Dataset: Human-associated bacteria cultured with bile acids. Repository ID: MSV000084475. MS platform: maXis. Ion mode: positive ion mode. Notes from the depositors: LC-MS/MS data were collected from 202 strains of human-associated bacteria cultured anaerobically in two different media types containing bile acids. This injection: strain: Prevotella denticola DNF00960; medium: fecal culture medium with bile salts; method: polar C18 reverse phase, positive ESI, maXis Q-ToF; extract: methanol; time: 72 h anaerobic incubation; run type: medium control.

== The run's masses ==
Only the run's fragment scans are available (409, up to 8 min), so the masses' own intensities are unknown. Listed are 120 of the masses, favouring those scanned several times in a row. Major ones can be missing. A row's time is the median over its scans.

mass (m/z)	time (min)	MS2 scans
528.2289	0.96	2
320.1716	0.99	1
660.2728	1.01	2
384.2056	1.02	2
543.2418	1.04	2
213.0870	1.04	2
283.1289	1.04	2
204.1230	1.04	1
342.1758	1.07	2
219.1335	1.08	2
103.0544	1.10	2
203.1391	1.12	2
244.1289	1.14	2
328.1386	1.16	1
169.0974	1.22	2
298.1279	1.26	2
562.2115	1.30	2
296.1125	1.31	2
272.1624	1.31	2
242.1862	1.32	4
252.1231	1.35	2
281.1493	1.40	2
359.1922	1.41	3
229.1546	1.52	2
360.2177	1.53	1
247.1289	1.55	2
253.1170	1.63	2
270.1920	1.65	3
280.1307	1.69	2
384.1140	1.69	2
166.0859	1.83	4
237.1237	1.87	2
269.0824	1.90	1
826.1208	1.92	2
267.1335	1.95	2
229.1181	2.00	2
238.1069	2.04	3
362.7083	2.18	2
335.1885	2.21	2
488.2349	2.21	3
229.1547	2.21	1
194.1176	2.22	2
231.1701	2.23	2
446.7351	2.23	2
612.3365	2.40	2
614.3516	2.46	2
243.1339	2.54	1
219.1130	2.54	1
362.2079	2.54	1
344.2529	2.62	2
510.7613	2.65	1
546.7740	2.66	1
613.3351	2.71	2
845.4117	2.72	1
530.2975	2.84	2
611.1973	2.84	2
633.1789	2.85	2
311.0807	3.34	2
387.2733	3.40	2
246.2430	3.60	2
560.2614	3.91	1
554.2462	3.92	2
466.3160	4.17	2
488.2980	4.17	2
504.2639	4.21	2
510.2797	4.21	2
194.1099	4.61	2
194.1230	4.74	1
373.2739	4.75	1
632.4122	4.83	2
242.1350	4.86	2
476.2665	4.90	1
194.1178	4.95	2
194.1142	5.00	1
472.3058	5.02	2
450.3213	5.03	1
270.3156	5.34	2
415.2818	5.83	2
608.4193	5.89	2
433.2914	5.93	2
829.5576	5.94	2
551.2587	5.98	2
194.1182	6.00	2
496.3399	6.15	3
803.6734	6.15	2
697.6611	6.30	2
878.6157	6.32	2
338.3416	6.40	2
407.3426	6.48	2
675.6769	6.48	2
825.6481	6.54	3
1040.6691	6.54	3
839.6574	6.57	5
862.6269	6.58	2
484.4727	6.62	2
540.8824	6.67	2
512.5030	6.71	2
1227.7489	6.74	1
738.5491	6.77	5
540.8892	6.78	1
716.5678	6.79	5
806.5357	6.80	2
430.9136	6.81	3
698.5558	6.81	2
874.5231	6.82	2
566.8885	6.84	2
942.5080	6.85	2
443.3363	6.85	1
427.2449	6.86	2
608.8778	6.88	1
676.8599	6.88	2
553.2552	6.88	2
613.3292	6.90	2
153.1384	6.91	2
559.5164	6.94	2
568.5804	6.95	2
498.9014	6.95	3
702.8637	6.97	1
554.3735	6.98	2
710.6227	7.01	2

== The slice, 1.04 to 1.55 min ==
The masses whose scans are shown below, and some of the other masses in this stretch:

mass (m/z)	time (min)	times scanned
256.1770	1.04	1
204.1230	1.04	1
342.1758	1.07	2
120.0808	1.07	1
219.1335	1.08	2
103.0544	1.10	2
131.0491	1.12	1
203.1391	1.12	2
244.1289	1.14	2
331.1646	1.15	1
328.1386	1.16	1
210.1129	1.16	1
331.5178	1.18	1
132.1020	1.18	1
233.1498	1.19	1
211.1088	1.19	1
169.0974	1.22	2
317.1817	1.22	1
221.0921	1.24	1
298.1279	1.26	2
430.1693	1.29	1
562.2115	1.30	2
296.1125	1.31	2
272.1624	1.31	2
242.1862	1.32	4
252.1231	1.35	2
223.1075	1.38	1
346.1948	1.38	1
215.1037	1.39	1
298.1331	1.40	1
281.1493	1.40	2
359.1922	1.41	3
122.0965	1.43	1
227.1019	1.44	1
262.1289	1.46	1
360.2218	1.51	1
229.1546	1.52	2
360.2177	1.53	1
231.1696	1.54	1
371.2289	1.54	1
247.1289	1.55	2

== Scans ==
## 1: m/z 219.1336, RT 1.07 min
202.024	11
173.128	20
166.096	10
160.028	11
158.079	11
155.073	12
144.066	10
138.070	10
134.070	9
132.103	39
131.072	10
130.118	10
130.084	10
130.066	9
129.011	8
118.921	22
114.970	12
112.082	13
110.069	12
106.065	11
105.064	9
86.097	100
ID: Ion C9H19N2O4+, likely [M+H]+ of C9H18N2O4; structure open.

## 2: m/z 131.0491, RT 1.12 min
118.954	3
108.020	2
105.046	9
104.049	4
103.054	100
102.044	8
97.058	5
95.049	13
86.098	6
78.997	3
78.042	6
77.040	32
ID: Composition C9H7O+; not identified further. A better scan would help confirm this. Confidence 0.98.
Peak assignments: 103.054 C8H7+ (CO lost)

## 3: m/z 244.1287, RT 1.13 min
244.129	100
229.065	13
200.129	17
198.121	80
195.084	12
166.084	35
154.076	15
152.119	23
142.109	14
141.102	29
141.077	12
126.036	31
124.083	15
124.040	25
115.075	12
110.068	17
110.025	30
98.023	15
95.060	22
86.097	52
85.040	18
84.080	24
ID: Ion formula probably C10H18N3O4+. A better scan would help confirm this.

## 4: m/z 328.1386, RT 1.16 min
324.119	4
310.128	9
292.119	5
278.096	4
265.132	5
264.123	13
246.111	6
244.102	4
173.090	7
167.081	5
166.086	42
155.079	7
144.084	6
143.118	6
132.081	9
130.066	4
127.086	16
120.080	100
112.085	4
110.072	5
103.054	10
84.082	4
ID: Ion C15H22NO7+, likely [M+H]+ of C15H21NO7; structure open. Confidence 0.71.
Peak assignments: 310.128 C15H20NO6+ (H2O lost); 292.119 C15H18NO5+ (2 H2O lost); 264.123 C14H18NO4+ (CH2O2 + H2O lost); 246.111 C14H16NO3+; 166.086 C9H12NO2+; 132.081 C9H10N+; 130.066 C9H8N+; 120.080 C8H10N+; 103.054 C8H7+

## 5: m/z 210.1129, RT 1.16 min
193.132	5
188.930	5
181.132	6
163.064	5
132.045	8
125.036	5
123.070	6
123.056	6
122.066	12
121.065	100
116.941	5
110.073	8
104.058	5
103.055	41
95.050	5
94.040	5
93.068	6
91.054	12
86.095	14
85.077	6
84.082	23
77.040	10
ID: Composition C11H16NO3+; not identified further. A better scan would help confirm this. Confidence 0.96.
Peak assignments: 132.045 C8H6NO+; 121.065 C8H9O+ (C3H7NO2 lost); 103.055 C8H7+; 95.050 C6H7O+; 91.054 C7H7+

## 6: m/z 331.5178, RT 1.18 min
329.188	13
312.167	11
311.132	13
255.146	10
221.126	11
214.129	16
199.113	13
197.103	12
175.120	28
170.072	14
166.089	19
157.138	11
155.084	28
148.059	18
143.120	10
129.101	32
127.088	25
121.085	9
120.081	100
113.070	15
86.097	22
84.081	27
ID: By mass alone: 120.081 C8H10N+, 113.070 C5H9N2O+, 86.097 C5H12N+, 84.081 C5H10N+. No formula scored well. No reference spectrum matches.

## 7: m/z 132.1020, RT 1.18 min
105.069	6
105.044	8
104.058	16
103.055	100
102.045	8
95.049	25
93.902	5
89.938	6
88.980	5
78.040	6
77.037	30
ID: Ion formula probably C6H14NO2+. Some main peaks are unassigned, so the spectrum may be mixed.

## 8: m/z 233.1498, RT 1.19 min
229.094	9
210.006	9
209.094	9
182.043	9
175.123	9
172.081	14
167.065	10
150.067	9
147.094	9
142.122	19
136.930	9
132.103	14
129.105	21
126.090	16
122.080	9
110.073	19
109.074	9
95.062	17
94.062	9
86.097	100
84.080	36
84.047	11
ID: Ion formula probably C10H21N2O4+. Confidence 0.57.
Peak assignments: 142.122 C8H16NO+ (C2H5NO3 lost); 132.103 C6H14NO2+; 86.097 C5H12N+; 84.080 C5H10N+

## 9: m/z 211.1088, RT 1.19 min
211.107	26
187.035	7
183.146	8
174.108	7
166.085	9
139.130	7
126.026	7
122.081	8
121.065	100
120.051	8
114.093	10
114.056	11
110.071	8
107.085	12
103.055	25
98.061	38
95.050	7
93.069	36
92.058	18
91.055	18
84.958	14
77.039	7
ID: Ion C10H15N2O3+, likely [M+H]+ of C10H14N2O3; structure open. A better scan would help confirm this. Confidence 0.77.
Peak assignments: 211.107 precursor; 122.081 C4H12NO3+ (C6H3N lost); 121.065 C8H9O+ (C2H6N2O2 lost); 114.056 C5H8NO2+ (C5H7NO lost); 107.085 C8H11+; 103.055 C8H7+; 95.050 C6H7O+; 93.069 C7H9+; 91.055 C7H7+; 77.039 C6H5+

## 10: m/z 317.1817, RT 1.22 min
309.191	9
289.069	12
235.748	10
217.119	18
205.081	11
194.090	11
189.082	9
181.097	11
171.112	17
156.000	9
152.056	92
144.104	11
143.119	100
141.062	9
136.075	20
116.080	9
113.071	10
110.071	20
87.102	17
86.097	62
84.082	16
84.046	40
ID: Ion C13H25N4O5+, likely [M+H]+ of C13H24N4O5; structure open. A better scan would help confirm this. Confidence 0.81.
Possible structures for C13H24N4O5 [M+H]+ (probability): Gly-Leu-Gln, CC(C)CC(NC(=O)CN)C(=O)NC(CCC(N)=O)C(=O)O, p=14%; Gly-Ile-Gln, CCC(C)C(NC(=O)CN)C(=O)NC(CCC(N)=O)C(=O)O, p=10%; something else, p=76%
Peak assignments: 217.119 C9H17N2O4+; 181.097 C9H13N2O2+; 152.056 C4H10NO5+; 143.119 C7H15N2O+; 136.075 C6H8N4+•; 113.071 C5H9N2O+; 110.071 C5H8N3+; 86.097 C5H12N+

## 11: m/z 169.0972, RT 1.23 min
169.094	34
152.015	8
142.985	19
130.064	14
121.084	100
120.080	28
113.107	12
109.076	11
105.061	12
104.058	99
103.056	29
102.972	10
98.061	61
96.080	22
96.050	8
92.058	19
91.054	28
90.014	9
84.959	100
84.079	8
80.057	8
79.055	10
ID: Ion formula probably C8H13N2O2+.

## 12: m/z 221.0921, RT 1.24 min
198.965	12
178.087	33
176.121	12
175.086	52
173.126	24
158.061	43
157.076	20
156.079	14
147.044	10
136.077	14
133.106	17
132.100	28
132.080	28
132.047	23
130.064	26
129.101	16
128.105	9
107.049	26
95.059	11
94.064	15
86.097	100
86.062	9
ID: Ion C11H13N2O3+, likely [M+H]+ of C11H12N2O3; structure open.

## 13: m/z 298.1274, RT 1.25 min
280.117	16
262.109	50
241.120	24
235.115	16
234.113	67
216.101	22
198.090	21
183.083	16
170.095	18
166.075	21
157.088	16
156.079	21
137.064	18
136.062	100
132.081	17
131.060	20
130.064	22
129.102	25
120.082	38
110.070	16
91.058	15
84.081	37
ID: Composition C14H20NO6+; not identified further. A better scan would help confirm this. Some main peaks are unassigned, so the spectrum may be mixed.

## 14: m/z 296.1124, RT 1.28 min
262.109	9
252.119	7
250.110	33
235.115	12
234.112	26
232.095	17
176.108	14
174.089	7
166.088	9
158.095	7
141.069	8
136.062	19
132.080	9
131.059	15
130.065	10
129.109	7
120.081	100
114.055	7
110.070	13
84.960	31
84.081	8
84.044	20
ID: [M+H]+ of C14H17NO6; a weak lead is 2-[[(1R)-1-carboxy-2-phenylethyl]amino]pentanedioic acid, O=C(O)CCC(NC(Cc1ccccc1)C(=O)O)C(=O)O or something close to it. Confidence 0.65.
Possible structures for C14H17NO6 [M+H]+ (probability): 2-[[(1R)-1-carboxy-2-phenylethyl]amino]pentanedioic acid, O=C(O)CCC(NC(Cc1ccccc1)C(=O)O)C(=O)O, p=27%; something else, p=73%
Peak assignments: 234.112 C13H16NO3+ (CH2O3 lost); 176.108 C11H14NO+; 141.069 C11H9+; 132.080 C9H10N+; 130.065 C9H8N+; 120.081 C8H10N+; 114.055 C5H8NO2+; 84.081 C5H10N+; 84.044 C4H6NO+

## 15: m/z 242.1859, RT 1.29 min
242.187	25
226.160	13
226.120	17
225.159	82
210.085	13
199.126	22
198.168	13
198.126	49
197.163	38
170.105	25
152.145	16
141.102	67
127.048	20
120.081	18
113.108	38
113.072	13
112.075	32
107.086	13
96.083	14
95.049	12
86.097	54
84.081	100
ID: Ion formula probably C12H24N3O2+. Confidence 0.59.
Possible structures for C12H23N3O2 [M+H]+ (probability): 3-(4-aminobutyl)-6-(2-methylpropyl)piperazine-2,5-dione, CC(C)CC1NC(=O)C(CCCCN)NC1=O, p=12%; something else, p=88%
Peak assignments: 242.187 precursor; 225.159 C12H21N2O2+ (NH3 lost); 141.102 C7H13N2O+; 120.081 C8H10N+; 113.108 C6H13N2+; 113.072 C5H9N2O+; 107.086 C8H11+; 95.049 C6H7O+; 86.097 C5H12N+; 84.081 C5H10N+

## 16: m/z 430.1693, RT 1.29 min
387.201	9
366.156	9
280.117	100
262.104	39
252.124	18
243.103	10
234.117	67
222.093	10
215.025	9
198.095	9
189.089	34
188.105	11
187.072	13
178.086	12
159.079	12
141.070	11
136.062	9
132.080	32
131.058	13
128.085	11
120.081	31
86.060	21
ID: Ion C19H28NO10+, likely [M+H]+ of C19H27NO10; structure open. A better scan would help confirm this. Confidence 0.91.
Peak assignments: 366.156 C18H24NO7+ (CH2O2 + H2O lost); 280.117 C14H18NO5+; 252.124 C13H18NO4+; 178.086 C10H12NO2+; 141.070 C11H9+; 132.080 C9H10N+; 120.081 C8H10N+; 86.060 C4H8NO+

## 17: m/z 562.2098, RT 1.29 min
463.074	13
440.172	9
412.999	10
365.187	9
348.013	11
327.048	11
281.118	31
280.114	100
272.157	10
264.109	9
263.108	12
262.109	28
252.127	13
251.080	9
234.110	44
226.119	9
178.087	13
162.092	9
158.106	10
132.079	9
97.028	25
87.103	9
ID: Ion formula probably C30H33N3O6P+. Confidence 0.58.
Possible structures for C30H32N3O6P [M+H]+ (probability): Cc1cc(OCCOCCOCC#P=O)ccc1CCc1cnc2c(N)nc3cc(CCC(=O)O)ccc3c2c1, p=21%; something else, p=79%
Peak assignments: 440.172 C23H27N3O4P+; 280.114 C21H14N+; 263.108 C18H15O2+; 251.080 C8H16N2O5P+; 226.119 C10H16N3O3+; 178.087 C10H12NO2+; 162.092 C10H12NO+; 97.028 C5H5O2+

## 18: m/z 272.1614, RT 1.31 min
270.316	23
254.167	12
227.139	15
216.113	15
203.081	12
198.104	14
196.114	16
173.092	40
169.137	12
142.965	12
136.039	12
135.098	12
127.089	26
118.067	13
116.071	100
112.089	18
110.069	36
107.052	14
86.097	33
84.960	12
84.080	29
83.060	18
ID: Ion C12H22N3O4+, likely [M+H]+ of C12H21N3O4; structure open. A better scan would help confirm this. Confidence 0.74.
Possible structures for C12H21N3O4 [M+H]+ (probability): Val-Gly-Pro, CC(C)C(N)C(=O)NCC(=O)N1CCCC1C(=O)O, p=25%; CC(C)(C)NC(=O)NCC(=O)N1CCCC1C(=O)O, p=3%; something else, p=72%
Peak assignments: 227.139 C11H19N2O3+ (CH3NO lost); 173.092 C7H13N2O3+ (C5H9NO lost); 136.039 C7H6NO2+; 116.071 C5H10NO2+; 86.097 C5H12N+; 84.080 C5H10N+; 83.060 C4H7N2+

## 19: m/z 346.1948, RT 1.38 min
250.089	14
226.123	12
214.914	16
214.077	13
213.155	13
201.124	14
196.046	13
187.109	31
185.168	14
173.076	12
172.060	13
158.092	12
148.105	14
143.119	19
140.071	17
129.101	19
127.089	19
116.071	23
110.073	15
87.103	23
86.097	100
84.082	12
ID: By mass alone: 140.071 C7H10NO2+, 116.071 C5H10NO2+, 86.097 C5H12N+, 84.082 C5H10N+. No formula scored well. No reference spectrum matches.

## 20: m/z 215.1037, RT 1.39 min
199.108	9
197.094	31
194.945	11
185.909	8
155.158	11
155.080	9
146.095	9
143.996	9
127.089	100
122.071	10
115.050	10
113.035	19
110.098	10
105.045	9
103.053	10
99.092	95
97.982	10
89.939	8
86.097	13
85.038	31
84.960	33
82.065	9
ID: Composition C9H15N2O4+; not identified further. A better scan would help confirm this.

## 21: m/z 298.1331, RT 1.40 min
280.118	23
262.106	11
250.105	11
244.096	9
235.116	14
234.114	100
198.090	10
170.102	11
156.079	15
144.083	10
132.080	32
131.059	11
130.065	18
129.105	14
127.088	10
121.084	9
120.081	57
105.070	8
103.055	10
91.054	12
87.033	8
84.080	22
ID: By mass alone: 130.065 C9H8N+, 127.088 C6H11N2O+, 120.081 C8H10N+, 105.070 C8H9+, 103.055 C8H7+, 91.054 C7H7+, 84.080 C5H10N+. No formula scored well. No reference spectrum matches.

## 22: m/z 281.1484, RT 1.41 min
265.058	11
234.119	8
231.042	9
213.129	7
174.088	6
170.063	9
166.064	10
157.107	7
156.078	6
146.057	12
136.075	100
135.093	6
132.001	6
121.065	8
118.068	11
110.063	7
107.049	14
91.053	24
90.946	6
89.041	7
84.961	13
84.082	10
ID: Ion formula probably C14H21N2O4+. Confidence 0.59.
Peak assignments: 166.064 C12H8N+; 136.075 C8H10NO+; 121.065 C8H9O+; 107.049 C7H7O+; 84.082 C5H10N+

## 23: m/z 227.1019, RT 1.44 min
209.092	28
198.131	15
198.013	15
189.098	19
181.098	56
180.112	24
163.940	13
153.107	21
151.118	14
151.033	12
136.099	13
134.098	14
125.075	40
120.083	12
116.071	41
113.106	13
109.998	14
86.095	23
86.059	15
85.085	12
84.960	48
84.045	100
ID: Ion formula probably C10H15N2O4+.

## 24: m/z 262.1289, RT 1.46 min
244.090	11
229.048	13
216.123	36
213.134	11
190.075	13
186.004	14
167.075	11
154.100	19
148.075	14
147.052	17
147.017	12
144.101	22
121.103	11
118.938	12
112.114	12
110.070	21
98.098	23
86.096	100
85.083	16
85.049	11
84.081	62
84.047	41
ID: Ion C11H20NO6+, likely [M+H]+ of C11H19NO6; structure open.

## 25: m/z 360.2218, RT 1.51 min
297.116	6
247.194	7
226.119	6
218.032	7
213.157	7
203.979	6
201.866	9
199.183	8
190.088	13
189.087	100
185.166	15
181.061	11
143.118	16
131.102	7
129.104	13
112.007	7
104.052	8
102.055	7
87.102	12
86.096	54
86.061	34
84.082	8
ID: By mass alone: 102.055 C4H8NO2+, 86.096 C5H12N+, 86.061 C4H8NO+, 84.082 C5H10N+. No formula scored well. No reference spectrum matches.

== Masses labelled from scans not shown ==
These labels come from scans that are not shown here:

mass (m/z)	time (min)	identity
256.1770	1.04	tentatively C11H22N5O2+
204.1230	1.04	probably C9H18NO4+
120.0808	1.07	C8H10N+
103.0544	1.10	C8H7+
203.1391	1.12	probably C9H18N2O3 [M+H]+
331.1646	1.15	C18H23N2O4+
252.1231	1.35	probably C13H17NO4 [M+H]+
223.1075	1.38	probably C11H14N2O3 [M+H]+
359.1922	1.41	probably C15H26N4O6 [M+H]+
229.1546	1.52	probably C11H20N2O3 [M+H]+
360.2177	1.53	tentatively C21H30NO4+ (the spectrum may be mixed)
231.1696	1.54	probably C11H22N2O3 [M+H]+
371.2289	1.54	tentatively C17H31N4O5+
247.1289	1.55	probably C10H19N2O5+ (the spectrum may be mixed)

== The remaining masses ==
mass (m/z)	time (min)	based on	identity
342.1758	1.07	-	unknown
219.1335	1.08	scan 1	probably C9H18N2O4 [M+H]+
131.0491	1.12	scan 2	probably C9H7O+
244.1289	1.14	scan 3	tentatively C10H18N3O4+
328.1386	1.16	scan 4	probably C15H21NO7 [M+H]+
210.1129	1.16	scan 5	probably C11H16NO3+
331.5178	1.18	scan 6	unknown
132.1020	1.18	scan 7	tentatively C6H14NO2+ (the spectrum may be mixed)
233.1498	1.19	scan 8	tentatively C10H21N2O4+
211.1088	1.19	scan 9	probably C10H14N2O3 [M+H]+
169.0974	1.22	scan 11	tentatively C8H13N2O2+
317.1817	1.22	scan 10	probably C13H24N4O5 [M+H]+
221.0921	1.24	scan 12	probably C11H12N2O3 [M+H]+
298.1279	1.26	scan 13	probably C14H20NO6+ (the spectrum may be mixed)
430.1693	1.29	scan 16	probably C19H27NO10 [M+H]+
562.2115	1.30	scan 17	tentatively C30H33N3O6P+
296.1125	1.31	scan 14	tentatively 2-[[(1R)-1-carboxy-2-phenylethyl]amino]pentanedioic acid or an isomer, C14H17NO6 [M+H]+
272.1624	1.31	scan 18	probably C12H21N3O4 [M+H]+
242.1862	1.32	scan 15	tentatively C12H24N3O2+
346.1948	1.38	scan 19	unknown
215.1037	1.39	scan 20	probably C9H15N2O4+
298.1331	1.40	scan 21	unknown
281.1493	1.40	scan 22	tentatively C14H21N2O4+
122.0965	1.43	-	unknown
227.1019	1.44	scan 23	tentatively C10H15N2O4+
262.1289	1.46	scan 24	probably C11H19NO6 [M+H]+
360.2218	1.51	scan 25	unknown